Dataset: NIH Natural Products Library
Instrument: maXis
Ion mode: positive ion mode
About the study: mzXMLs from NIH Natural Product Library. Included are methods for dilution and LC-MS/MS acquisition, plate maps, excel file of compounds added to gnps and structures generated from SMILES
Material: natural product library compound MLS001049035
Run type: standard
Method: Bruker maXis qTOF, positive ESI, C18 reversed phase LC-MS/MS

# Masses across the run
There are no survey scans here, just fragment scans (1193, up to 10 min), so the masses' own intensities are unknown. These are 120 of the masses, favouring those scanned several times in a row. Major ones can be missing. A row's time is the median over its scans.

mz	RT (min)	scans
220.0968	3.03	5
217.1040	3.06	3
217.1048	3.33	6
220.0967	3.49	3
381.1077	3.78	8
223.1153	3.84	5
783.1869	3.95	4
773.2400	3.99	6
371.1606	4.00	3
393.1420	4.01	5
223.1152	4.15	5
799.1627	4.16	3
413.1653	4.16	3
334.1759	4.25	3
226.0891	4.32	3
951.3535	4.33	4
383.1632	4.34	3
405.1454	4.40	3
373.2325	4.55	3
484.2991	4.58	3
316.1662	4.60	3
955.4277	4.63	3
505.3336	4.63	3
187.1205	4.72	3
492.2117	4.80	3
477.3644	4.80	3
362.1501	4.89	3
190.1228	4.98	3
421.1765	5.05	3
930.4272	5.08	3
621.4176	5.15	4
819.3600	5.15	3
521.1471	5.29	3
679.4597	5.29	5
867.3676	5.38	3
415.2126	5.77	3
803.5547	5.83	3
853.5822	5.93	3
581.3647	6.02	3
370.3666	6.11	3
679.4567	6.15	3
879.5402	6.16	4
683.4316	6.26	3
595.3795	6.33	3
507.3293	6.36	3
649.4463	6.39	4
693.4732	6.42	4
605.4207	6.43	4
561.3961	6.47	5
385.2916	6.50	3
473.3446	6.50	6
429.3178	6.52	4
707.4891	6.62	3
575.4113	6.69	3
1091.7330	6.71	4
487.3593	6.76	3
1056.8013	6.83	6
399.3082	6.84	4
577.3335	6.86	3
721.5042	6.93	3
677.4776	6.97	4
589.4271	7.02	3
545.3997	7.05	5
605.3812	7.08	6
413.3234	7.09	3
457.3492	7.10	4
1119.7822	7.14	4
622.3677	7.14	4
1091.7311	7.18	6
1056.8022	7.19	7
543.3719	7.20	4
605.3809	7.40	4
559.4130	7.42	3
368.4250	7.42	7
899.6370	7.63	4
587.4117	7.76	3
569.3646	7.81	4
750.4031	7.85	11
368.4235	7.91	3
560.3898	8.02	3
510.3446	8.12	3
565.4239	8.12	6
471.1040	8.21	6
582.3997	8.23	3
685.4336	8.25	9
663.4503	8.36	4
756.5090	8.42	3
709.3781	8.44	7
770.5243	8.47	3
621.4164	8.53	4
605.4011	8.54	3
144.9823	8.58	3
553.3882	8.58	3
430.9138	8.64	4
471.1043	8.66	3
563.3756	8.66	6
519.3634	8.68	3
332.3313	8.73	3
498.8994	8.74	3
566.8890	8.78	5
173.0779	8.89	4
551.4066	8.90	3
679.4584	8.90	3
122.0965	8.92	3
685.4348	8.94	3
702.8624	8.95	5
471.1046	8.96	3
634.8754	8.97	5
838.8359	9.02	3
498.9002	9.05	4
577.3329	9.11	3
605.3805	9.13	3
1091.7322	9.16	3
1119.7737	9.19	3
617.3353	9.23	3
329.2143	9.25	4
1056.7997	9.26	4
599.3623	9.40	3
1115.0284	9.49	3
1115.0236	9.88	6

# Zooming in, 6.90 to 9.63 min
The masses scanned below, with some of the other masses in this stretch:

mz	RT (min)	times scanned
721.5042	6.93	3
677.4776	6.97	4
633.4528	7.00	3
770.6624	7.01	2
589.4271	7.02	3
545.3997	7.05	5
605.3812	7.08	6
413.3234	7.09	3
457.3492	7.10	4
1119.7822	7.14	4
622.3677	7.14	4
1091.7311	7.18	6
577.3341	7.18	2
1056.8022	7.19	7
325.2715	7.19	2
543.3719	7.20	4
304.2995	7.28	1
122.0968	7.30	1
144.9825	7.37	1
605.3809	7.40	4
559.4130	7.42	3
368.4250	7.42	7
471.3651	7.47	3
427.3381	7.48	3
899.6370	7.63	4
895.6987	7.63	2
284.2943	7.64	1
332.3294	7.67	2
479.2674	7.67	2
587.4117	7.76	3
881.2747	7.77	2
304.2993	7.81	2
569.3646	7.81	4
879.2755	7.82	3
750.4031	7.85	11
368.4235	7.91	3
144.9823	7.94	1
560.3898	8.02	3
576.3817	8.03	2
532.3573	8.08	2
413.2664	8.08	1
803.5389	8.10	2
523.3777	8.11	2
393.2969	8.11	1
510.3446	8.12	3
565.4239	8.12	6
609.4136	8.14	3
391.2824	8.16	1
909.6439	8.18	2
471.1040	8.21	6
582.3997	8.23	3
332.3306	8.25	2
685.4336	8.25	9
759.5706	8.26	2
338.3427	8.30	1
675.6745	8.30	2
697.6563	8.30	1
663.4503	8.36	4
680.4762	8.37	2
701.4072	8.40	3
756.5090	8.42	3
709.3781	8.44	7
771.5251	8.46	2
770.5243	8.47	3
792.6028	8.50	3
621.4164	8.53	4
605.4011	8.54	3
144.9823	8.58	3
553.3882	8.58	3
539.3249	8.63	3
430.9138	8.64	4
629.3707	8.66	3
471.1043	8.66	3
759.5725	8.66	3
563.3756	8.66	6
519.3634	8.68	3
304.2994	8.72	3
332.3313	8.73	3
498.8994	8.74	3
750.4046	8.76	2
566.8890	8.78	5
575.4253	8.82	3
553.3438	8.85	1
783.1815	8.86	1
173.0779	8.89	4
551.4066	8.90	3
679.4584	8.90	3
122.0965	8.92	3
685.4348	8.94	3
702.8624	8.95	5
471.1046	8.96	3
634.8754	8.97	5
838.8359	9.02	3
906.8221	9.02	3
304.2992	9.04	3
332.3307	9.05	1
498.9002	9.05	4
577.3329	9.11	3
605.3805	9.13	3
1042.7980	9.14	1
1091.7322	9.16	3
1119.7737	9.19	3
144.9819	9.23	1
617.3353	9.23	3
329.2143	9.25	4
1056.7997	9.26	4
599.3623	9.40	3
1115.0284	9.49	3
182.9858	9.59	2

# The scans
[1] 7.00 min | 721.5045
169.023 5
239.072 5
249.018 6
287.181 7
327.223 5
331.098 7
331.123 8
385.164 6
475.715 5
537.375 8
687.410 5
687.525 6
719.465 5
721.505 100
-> Precursor loses H2S to 687.525. Low-mass fragments fit 169.023 C6H5N2O4+. No confident formula. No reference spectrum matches.

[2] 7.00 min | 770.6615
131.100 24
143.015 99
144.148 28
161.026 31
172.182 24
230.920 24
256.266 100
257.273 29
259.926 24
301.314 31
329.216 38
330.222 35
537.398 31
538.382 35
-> Tentative composition C49H88NO5+. This scan alone may not settle the call. (p = 0.72).
Peak assignments: m/z 256.266 C16H34NO+; m/z 301.314 C19H41O2+; m/z 330.222 C24H28N+

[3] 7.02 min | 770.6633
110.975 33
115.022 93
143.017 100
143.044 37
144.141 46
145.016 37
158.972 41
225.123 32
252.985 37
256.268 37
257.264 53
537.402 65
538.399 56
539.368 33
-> Tentative composition C49H88NO5+. Some main peaks are unassigned, so the spectrum may be mixed.

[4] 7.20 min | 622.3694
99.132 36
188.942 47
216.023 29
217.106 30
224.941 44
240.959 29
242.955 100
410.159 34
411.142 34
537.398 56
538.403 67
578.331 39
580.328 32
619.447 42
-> Precursor loses C3H6 to 580.328. No confident formula. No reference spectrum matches.

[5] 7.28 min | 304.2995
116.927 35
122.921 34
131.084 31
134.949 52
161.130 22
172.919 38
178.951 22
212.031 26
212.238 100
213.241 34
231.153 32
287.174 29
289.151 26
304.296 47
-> [M]+ of C21H38N; a weak lead is Benzododecinium, CCCCCCCCCCCC[N+](C)(C)Cc1ccccc1 or something close to it. Some main peaks are unassigned, so the spectrum may be mixed.

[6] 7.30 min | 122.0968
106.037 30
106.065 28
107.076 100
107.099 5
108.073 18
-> Ion formula C8H12N+; adduct and structure open. This scan alone may not settle the call. Some main peaks are unassigned, so the spectrum may be mixed.

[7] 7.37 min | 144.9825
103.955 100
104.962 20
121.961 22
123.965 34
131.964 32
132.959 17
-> Likely inorganic or metal-containing ion. This scan alone may not settle the call. (p = 0.61)

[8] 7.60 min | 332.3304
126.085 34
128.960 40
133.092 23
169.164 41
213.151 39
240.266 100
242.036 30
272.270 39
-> Tentative composition C23H42N+. Some main peaks are unassigned, so the spectrum may be mixed.

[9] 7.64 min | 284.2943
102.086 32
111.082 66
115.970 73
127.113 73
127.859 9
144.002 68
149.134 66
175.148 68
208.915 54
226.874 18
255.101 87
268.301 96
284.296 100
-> Tentative composition C18H38NO+.

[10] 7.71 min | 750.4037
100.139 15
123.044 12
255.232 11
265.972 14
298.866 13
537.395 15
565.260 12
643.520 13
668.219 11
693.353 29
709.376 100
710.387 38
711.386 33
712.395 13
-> Candidate ion formulas, none certain: C39H60NO13+, score 0.19. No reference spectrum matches.

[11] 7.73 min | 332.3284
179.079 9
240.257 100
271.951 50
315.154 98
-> Tentative composition C23H42N+. This scan alone may not settle the call.

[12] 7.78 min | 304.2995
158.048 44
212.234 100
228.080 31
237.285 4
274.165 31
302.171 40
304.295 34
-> Tentative composition C21H38N+. Some main peaks are unassigned, so the spectrum may be mixed.

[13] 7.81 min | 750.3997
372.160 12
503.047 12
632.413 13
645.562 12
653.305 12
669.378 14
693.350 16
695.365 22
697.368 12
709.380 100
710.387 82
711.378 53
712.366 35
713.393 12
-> Candidate ion formulas, none certain: C46H56NO8+, score 0.11. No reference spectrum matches.

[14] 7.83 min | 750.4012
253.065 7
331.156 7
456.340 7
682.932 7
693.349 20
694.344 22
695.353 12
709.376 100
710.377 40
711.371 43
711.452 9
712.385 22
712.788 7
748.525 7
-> Precursor loses C4H8 to 694.344. Candidate ion formulas, none certain: C46H56NO8+, score 0.09. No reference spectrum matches.

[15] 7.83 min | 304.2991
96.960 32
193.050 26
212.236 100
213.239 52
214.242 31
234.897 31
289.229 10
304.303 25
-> Tentative composition C21H38N+. Some main peaks are unassigned, so the spectrum may be mixed.

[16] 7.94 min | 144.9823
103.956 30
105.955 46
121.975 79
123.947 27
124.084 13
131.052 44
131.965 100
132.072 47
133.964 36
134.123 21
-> Tentative composition C5H2N2NaS+. This scan alone may not settle the call. Some main peaks are unassigned, so the spectrum may be mixed.

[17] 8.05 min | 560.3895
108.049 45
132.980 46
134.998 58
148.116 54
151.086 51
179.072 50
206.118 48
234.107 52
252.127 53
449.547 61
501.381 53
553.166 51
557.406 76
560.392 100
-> Tentative composition C31H55NNaO6+. This scan alone may not settle the call. Some main peaks are unassigned, so the spectrum may be mixed.

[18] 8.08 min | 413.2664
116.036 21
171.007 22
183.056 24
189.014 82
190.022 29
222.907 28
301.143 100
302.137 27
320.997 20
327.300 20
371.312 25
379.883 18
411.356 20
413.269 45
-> [M+Na]+ of C24H38O4; a weak lead is Diisooctyl phthalate, CC(C)CCCCCOC(=O)c1ccccc1C(=O)OCCCCCC(C)C or something close to it.

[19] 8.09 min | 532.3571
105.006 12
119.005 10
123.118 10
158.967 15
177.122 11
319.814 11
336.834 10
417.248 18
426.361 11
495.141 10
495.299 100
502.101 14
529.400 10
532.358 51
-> Low-mass fragments fit 123.118 C9H15+. No confident formula. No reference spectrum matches.

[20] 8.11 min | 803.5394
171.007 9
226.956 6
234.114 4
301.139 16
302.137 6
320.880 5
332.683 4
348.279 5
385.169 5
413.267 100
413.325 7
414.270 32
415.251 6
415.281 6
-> Comes out with scan 18, and together they fit one molecule, C24H38O4, as [M+Na]+ there and [2M+Na]+ here. So this ion is probably C48H76NaO8+.
Peak assignments: m/z 301.139 C16H22NaO4+; m/z 385.169 C22H25O6+

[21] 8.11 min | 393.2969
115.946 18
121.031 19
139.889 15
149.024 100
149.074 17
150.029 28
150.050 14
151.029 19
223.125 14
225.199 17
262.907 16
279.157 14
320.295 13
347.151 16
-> Tentative composition C22H42NaO4+. This scan alone may not settle the call. Some main peaks are unassigned, so the spectrum may be mixed.

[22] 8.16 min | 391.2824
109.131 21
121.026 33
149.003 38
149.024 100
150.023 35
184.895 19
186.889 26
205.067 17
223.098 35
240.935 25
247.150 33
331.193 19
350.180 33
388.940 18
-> Elutes with scan 18, and together they fit one molecule, C24H38O4, as [M+Na]+ there and [M+H]+ here. That would make the ion C24H39O4+.

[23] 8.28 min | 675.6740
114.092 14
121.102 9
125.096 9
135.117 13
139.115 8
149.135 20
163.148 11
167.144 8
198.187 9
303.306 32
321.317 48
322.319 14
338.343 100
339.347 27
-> Ion formula C44H87N2O2+; adduct and structure open. (p = 0.99). Likely class: Fatty Acyls.
Peak assignments: m/z 114.092 C6H12NO+; m/z 121.102 C9H13+; m/z 125.096 C8H13O+; m/z 135.117 C10H15+; m/z 149.135 C11H17+; m/z 163.148 C12H19+; m/z 167.144 C11H19O+; m/z 198.187 C12H24NO+; m/z 303.306 C22H39+; m/z 321.317 C22H41O+; m/z 338.343 C22H44NO+

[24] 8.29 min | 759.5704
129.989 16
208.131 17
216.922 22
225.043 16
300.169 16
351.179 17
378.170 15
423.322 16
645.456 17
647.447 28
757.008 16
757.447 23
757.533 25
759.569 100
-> Tentative composition C44H80NaO8+. This scan alone may not settle the call.

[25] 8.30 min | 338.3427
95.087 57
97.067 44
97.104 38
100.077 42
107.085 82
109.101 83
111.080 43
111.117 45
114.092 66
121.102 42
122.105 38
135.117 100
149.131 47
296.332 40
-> Ion formula C22H44NO+; adduct and structure open. (p = 0.97).
Peak assignments: m/z 95.087 C7H11+; m/z 97.067 C6H9O+; m/z 100.077 C5H10NO+; m/z 107.085 C8H11+; m/z 109.101 C8H13+; m/z 111.080 C7H11O+; m/z 111.117 C8H15+; m/z 114.092 C6H12NO+; m/z 121.102 C9H13+; m/z 135.117 C10H15+; m/z 149.131 C11H17+; m/z 296.332 C20H42N+

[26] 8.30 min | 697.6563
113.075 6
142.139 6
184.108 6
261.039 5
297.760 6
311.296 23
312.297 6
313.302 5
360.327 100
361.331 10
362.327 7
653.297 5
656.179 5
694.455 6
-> Ion formula C44H86N2NaO2+; adduct and structure open. Another ion of the same compound would help confirm this. (p = 0.93).
Peak assignments: m/z 311.296 C20H39O2+

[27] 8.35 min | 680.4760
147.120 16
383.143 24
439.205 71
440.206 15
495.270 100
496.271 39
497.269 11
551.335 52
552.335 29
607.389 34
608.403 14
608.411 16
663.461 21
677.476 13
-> [M+NH4]+ of C42H63O4P; a weak lead is Tris(2,4-di-tert-butylphenyl)phosphate, CC(C)(C)c1ccc(OP(=O)(Oc2ccc(C(C)(C)C)cc2C(C)(C)C)Oc2ccc(C(C)(C)C)cc2C(C)(C)C)c(C(C)(C)C)c1 or something close to it. (p = 0.57).
Structure candidates for C42H63O4P [M+NH4]+, most likely first: Tris(2,4-di-tert-butylphenyl)phosphate, CC(C)(C)c1ccc(OP(=O)(Oc2ccc(C(C)(C)C)cc2C(C)(C)C)Oc2ccc(C(C)(C)C)cc2C(C)(C)C)c(C(C)(C)C)c1, p=0.43; something else, p=0.57
Peak assignments: m/z 383.143 C22H24O4P+; m/z 439.205 C26H32O4P+; m/z 495.270 C30H40O4P+; m/z 551.335 C34H48O4P+; m/z 607.389 C38H56O4P+; m/z 663.461 C42H64O4P+

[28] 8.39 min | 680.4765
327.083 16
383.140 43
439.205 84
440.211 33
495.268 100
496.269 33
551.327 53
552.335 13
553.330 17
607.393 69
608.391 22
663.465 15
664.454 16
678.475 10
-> Ion formula C42H67NO4P+; adduct and structure open. (p = 0.94).
Peak assignments: m/z 383.140 C22H24O4P+; m/z 439.205 C26H32O4P+; m/z 495.268 C30H40O4P+; m/z 551.327 C34H48O4P+; m/z 607.393 C38H56O4P+; m/z 608.391 C37H55NO4P+; m/z 664.454 C41H63NO4P+

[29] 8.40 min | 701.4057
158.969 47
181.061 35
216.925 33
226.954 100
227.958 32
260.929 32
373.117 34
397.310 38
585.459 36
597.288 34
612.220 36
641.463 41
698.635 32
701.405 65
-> Appears at about the same time as scan 27, and the two masses fit one molecule, C42H63O4P, as [M+NH4]+ there and [M+K]+ here. So this ion is probably C42H63KO4P+.

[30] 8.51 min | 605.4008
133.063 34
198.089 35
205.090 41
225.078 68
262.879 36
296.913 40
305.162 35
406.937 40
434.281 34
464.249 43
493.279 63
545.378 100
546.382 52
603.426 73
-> Tentative composition C33H58NaO8+. This scan alone may not settle the call.

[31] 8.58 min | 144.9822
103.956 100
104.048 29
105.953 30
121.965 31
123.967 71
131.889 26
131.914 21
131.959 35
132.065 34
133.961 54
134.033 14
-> Likely inorganic or metal-containing ion. (p = 0.80)

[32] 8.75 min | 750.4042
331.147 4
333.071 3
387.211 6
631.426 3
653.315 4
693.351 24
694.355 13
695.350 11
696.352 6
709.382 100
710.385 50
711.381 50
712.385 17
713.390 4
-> Candidate ion formulas, none certain: C39H60NO13+, score 0.12. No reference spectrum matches.

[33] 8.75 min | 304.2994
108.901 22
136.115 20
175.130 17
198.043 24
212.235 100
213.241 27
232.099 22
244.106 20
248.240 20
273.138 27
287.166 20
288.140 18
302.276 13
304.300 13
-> Tentative composition C21H38N+. Some main peaks are unassigned, so the spectrum may be mixed.

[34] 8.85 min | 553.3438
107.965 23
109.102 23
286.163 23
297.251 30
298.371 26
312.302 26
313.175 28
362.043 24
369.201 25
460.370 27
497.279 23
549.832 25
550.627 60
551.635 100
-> Precursor loses C4H8 to 497.279. Low-mass fragments fit 109.102 C8H13+. No confident formula. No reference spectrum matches.

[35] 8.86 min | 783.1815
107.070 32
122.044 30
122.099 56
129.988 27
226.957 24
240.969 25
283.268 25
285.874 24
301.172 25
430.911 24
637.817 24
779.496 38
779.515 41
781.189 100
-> Low-mass fragments fit 122.099 C8H12N+, 107.070 C4H11O3+. No confident formula. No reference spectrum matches.

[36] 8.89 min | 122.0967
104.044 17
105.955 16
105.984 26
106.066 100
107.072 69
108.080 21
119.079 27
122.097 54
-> C8H12N+; most likely C8H11N as [M+H]+. No structure assigned. (p = 0.83).
Structure candidates for C8H11N [M+H]+, most likely first: N,N-Dimethylaniline, CN(C)c1ccccc1, p=0.34; 5-Ethyl-2-methylpyridine, CCc1ccc(C)nc1, p=0.03; 2-propan-2-ylpyridine, CC(C)c1ccccn1, p=0.03; something else, p=0.60
Peak assignments: m/z 106.066 C7H8N+; m/z 108.080 C7H10N+; m/z 122.097 precursor

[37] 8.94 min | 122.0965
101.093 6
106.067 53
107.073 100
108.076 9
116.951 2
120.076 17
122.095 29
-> C8H12N+; most likely C8H11N as [M+H]+. No structure assigned. (p = 0.97).
Structure candidates for C8H11N [M+H]+, most likely first: 2,4,6-Trimethylpyridine, Cc1cc(C)nc(C)c1, p=0.14; N,N-Dimethylaniline, CN(C)c1ccccc1, p=0.06; something else, p=0.80
Peak assignments: m/z 106.067 C7H8N+; m/z 122.095 precursor

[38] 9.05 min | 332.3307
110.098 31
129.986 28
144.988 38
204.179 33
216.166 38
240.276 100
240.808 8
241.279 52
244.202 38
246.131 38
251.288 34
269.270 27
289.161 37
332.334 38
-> Tentative composition C23H42N+. This scan alone may not settle the call. Some main peaks are unassigned, so the spectrum may be mixed.

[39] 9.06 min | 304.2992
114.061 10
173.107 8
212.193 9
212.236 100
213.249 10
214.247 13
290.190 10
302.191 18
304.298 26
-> Ion formula C21H38N+; adduct and structure open. (p = 0.96).
Peak assignments: m/z 212.236 C14H30N+; m/z 304.298 precursor

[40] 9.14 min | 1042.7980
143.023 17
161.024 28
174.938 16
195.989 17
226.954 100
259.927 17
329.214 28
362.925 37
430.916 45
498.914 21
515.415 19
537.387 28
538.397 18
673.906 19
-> Tentative composition C64H109NNaO8+. Another ion of the same compound would help confirm this. Some main peaks are unassigned, so the spectrum may be mixed.

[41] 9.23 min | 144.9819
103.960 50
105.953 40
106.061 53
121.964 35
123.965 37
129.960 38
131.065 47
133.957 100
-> Tentative composition C5H2N2NaS+. This scan alone may not settle the call. Some main peaks are unassigned, so the spectrum may be mixed.

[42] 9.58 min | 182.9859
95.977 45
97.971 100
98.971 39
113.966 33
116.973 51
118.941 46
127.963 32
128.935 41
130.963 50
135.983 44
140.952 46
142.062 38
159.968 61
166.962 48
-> Likely inorganic or metal-containing ion. This scan alone may not settle the call. (p = 0.78)

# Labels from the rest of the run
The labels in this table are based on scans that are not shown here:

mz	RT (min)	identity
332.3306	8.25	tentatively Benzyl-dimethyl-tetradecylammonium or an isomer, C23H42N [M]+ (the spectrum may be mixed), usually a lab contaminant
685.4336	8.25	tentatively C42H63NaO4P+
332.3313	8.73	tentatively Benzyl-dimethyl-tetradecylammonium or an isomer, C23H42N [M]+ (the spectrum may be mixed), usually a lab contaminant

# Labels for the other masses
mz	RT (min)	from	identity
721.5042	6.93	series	probably a PEG-type polymer or detergent, one of a series 44.026 Da apart in neutral mass
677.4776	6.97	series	probably a PEG-type polymer or detergent, one of a series 44.026 Da apart in neutral mass
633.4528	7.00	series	probably a PEG-type polymer or detergent, one of a series 44.026 Da apart in neutral mass
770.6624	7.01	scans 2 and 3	tentatively C49H88NO5+
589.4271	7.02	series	probably a PEG-type polymer or detergent, one of a series 44.026 Da apart in neutral mass
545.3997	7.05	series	probably a PEG-type polymer or detergent, one of a series 44.026 Da apart in neutral mass
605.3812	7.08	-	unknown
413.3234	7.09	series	probably a PEG-type polymer or detergent, one of a series 44.026 Da apart in neutral mass
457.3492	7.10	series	probably a PEG-type polymer or detergent, one of a series 44.026 Da apart in neutral mass
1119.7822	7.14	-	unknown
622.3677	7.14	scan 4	unknown
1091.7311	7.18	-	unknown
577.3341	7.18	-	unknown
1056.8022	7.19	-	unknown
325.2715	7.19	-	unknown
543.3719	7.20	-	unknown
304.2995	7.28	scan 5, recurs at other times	tentatively Benzododecinium or an isomer, C21H38N [M]+ (the spectrum may be mixed), usually a lab contaminant (perhaps background, or a peak's tail)
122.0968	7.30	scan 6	probably C8H12N+ (the spectrum may be mixed)
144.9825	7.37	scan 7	probably an inorganic or metal-containing ion
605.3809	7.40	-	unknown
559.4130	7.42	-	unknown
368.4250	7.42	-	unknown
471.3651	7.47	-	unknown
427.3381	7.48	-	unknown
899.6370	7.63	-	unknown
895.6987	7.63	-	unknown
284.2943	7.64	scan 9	tentatively C18H38NO+
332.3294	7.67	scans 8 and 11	tentatively C23H42N+ (the spectrum may be mixed)
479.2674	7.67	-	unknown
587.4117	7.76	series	probably a PEG-type polymer or detergent, one of a series 44.026 Da apart in neutral mass
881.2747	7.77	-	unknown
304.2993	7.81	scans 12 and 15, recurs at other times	tentatively C21H38N+ (the spectrum may be mixed) (perhaps background, or a peak's tail)
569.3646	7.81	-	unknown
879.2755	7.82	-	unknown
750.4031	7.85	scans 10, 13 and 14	unknown
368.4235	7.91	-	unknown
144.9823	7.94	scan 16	tentatively C5H2N2NaS+ (the spectrum may be mixed)
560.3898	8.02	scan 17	tentatively C31H55NNaO6+ (the spectrum may be mixed)
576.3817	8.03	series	probably a PEG-type polymer or detergent, one of a series 44.026 Da apart in neutral mass
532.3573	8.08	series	probably a PEG-type polymer or detergent, one of a series 44.026 Da apart in neutral mass
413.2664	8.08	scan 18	tentatively Diisooctyl phthalate or an isomer, C24H38O4 [M+Na]+, usually a lab contaminant
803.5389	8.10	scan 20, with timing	probably [2M+Na]+ of the molecule that gives 413.2664 (tentatively Diisooctyl phthalate or an isomer), usually a lab contaminant
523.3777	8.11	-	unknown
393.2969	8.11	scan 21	tentatively C22H42NaO4+ (the spectrum may be mixed)
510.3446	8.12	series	probably a PEG-type polymer or detergent, one of a series 44.026 Da apart in neutral mass
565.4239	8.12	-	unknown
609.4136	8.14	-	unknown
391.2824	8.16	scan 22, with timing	probably [M+H]+ of the molecule that gives 413.2664 (tentatively Diisooctyl phthalate or an isomer), usually a lab contaminant
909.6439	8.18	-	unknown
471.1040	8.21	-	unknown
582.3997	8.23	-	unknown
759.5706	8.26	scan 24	tentatively C44H80NaO8+
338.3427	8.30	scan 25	C22H44NO+
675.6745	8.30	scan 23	C44H87N2O2+
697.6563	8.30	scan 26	probably C44H86N2NaO2+
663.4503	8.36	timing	probably [M+H]+ of the molecule that gives 680.4762 (tentatively Tris(2,4-di-tert-butylphenyl)phosphate or an isomer), usually a lab contaminant
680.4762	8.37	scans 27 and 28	tentatively Tris(2,4-di-tert-butylphenyl)phosphate or an isomer, C42H63O4P [M+NH4]+, usually a lab contaminant
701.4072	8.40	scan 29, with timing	probably [M+K]+ of the molecule that gives 680.4762 (tentatively Tris(2,4-di-tert-butylphenyl)phosphate or an isomer), usually a lab contaminant
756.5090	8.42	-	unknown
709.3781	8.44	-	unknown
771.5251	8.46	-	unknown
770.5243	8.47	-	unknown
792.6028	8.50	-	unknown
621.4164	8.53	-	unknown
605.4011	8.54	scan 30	tentatively C33H58NaO8+
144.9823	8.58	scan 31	probably an inorganic or metal-containing ion
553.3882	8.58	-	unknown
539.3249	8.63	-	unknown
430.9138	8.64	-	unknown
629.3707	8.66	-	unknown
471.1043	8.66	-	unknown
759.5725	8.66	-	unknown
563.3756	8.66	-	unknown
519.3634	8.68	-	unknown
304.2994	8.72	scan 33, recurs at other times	tentatively C21H38N+ (the spectrum may be mixed) (perhaps background, or a peak's tail)
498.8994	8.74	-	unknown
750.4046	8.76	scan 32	unknown
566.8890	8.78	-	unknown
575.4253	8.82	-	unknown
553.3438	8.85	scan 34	unknown
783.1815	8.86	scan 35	unknown
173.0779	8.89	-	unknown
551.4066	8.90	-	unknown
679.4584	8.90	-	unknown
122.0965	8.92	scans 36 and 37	probably C8H11N [M+H]+
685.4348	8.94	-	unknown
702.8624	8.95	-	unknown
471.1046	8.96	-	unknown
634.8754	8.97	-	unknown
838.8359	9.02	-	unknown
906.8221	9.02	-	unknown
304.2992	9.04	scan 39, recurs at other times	C21H38N+ (perhaps background, or a peak's tail)
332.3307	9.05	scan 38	tentatively C23H42N+ (the spectrum may be mixed)
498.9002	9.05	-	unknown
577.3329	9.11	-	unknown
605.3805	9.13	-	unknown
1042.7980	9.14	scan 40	tentatively C64H109NNaO8+ (the spectrum may be mixed)
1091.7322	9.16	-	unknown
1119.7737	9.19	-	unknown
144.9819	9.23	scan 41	tentatively C5H2N2NaS+ (the spectrum may be mixed)
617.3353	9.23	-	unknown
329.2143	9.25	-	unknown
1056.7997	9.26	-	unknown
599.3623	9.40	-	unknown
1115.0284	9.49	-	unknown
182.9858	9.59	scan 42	probably an inorganic or metal-containing ion

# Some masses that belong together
- At 8.08 min, 3 masses probably come from one molecule, tentatively Diisooctyl phthalate or an isomer (C24H38O4), usually a lab contaminant: 413.2664 [M+Na]+, 391.2824 [M+H]+ and 803.5389 [2M+Na]+.
- At 8.37 min, 3 masses probably come from one molecule, tentatively Tris(2,4-di-tert-butylphenyl)phosphate or an isomer (C42H63O4P), usually a lab contaminant: 680.4762 [M+NH4]+, 663.4503 [M+H]+ and 701.4072 [M+K]+.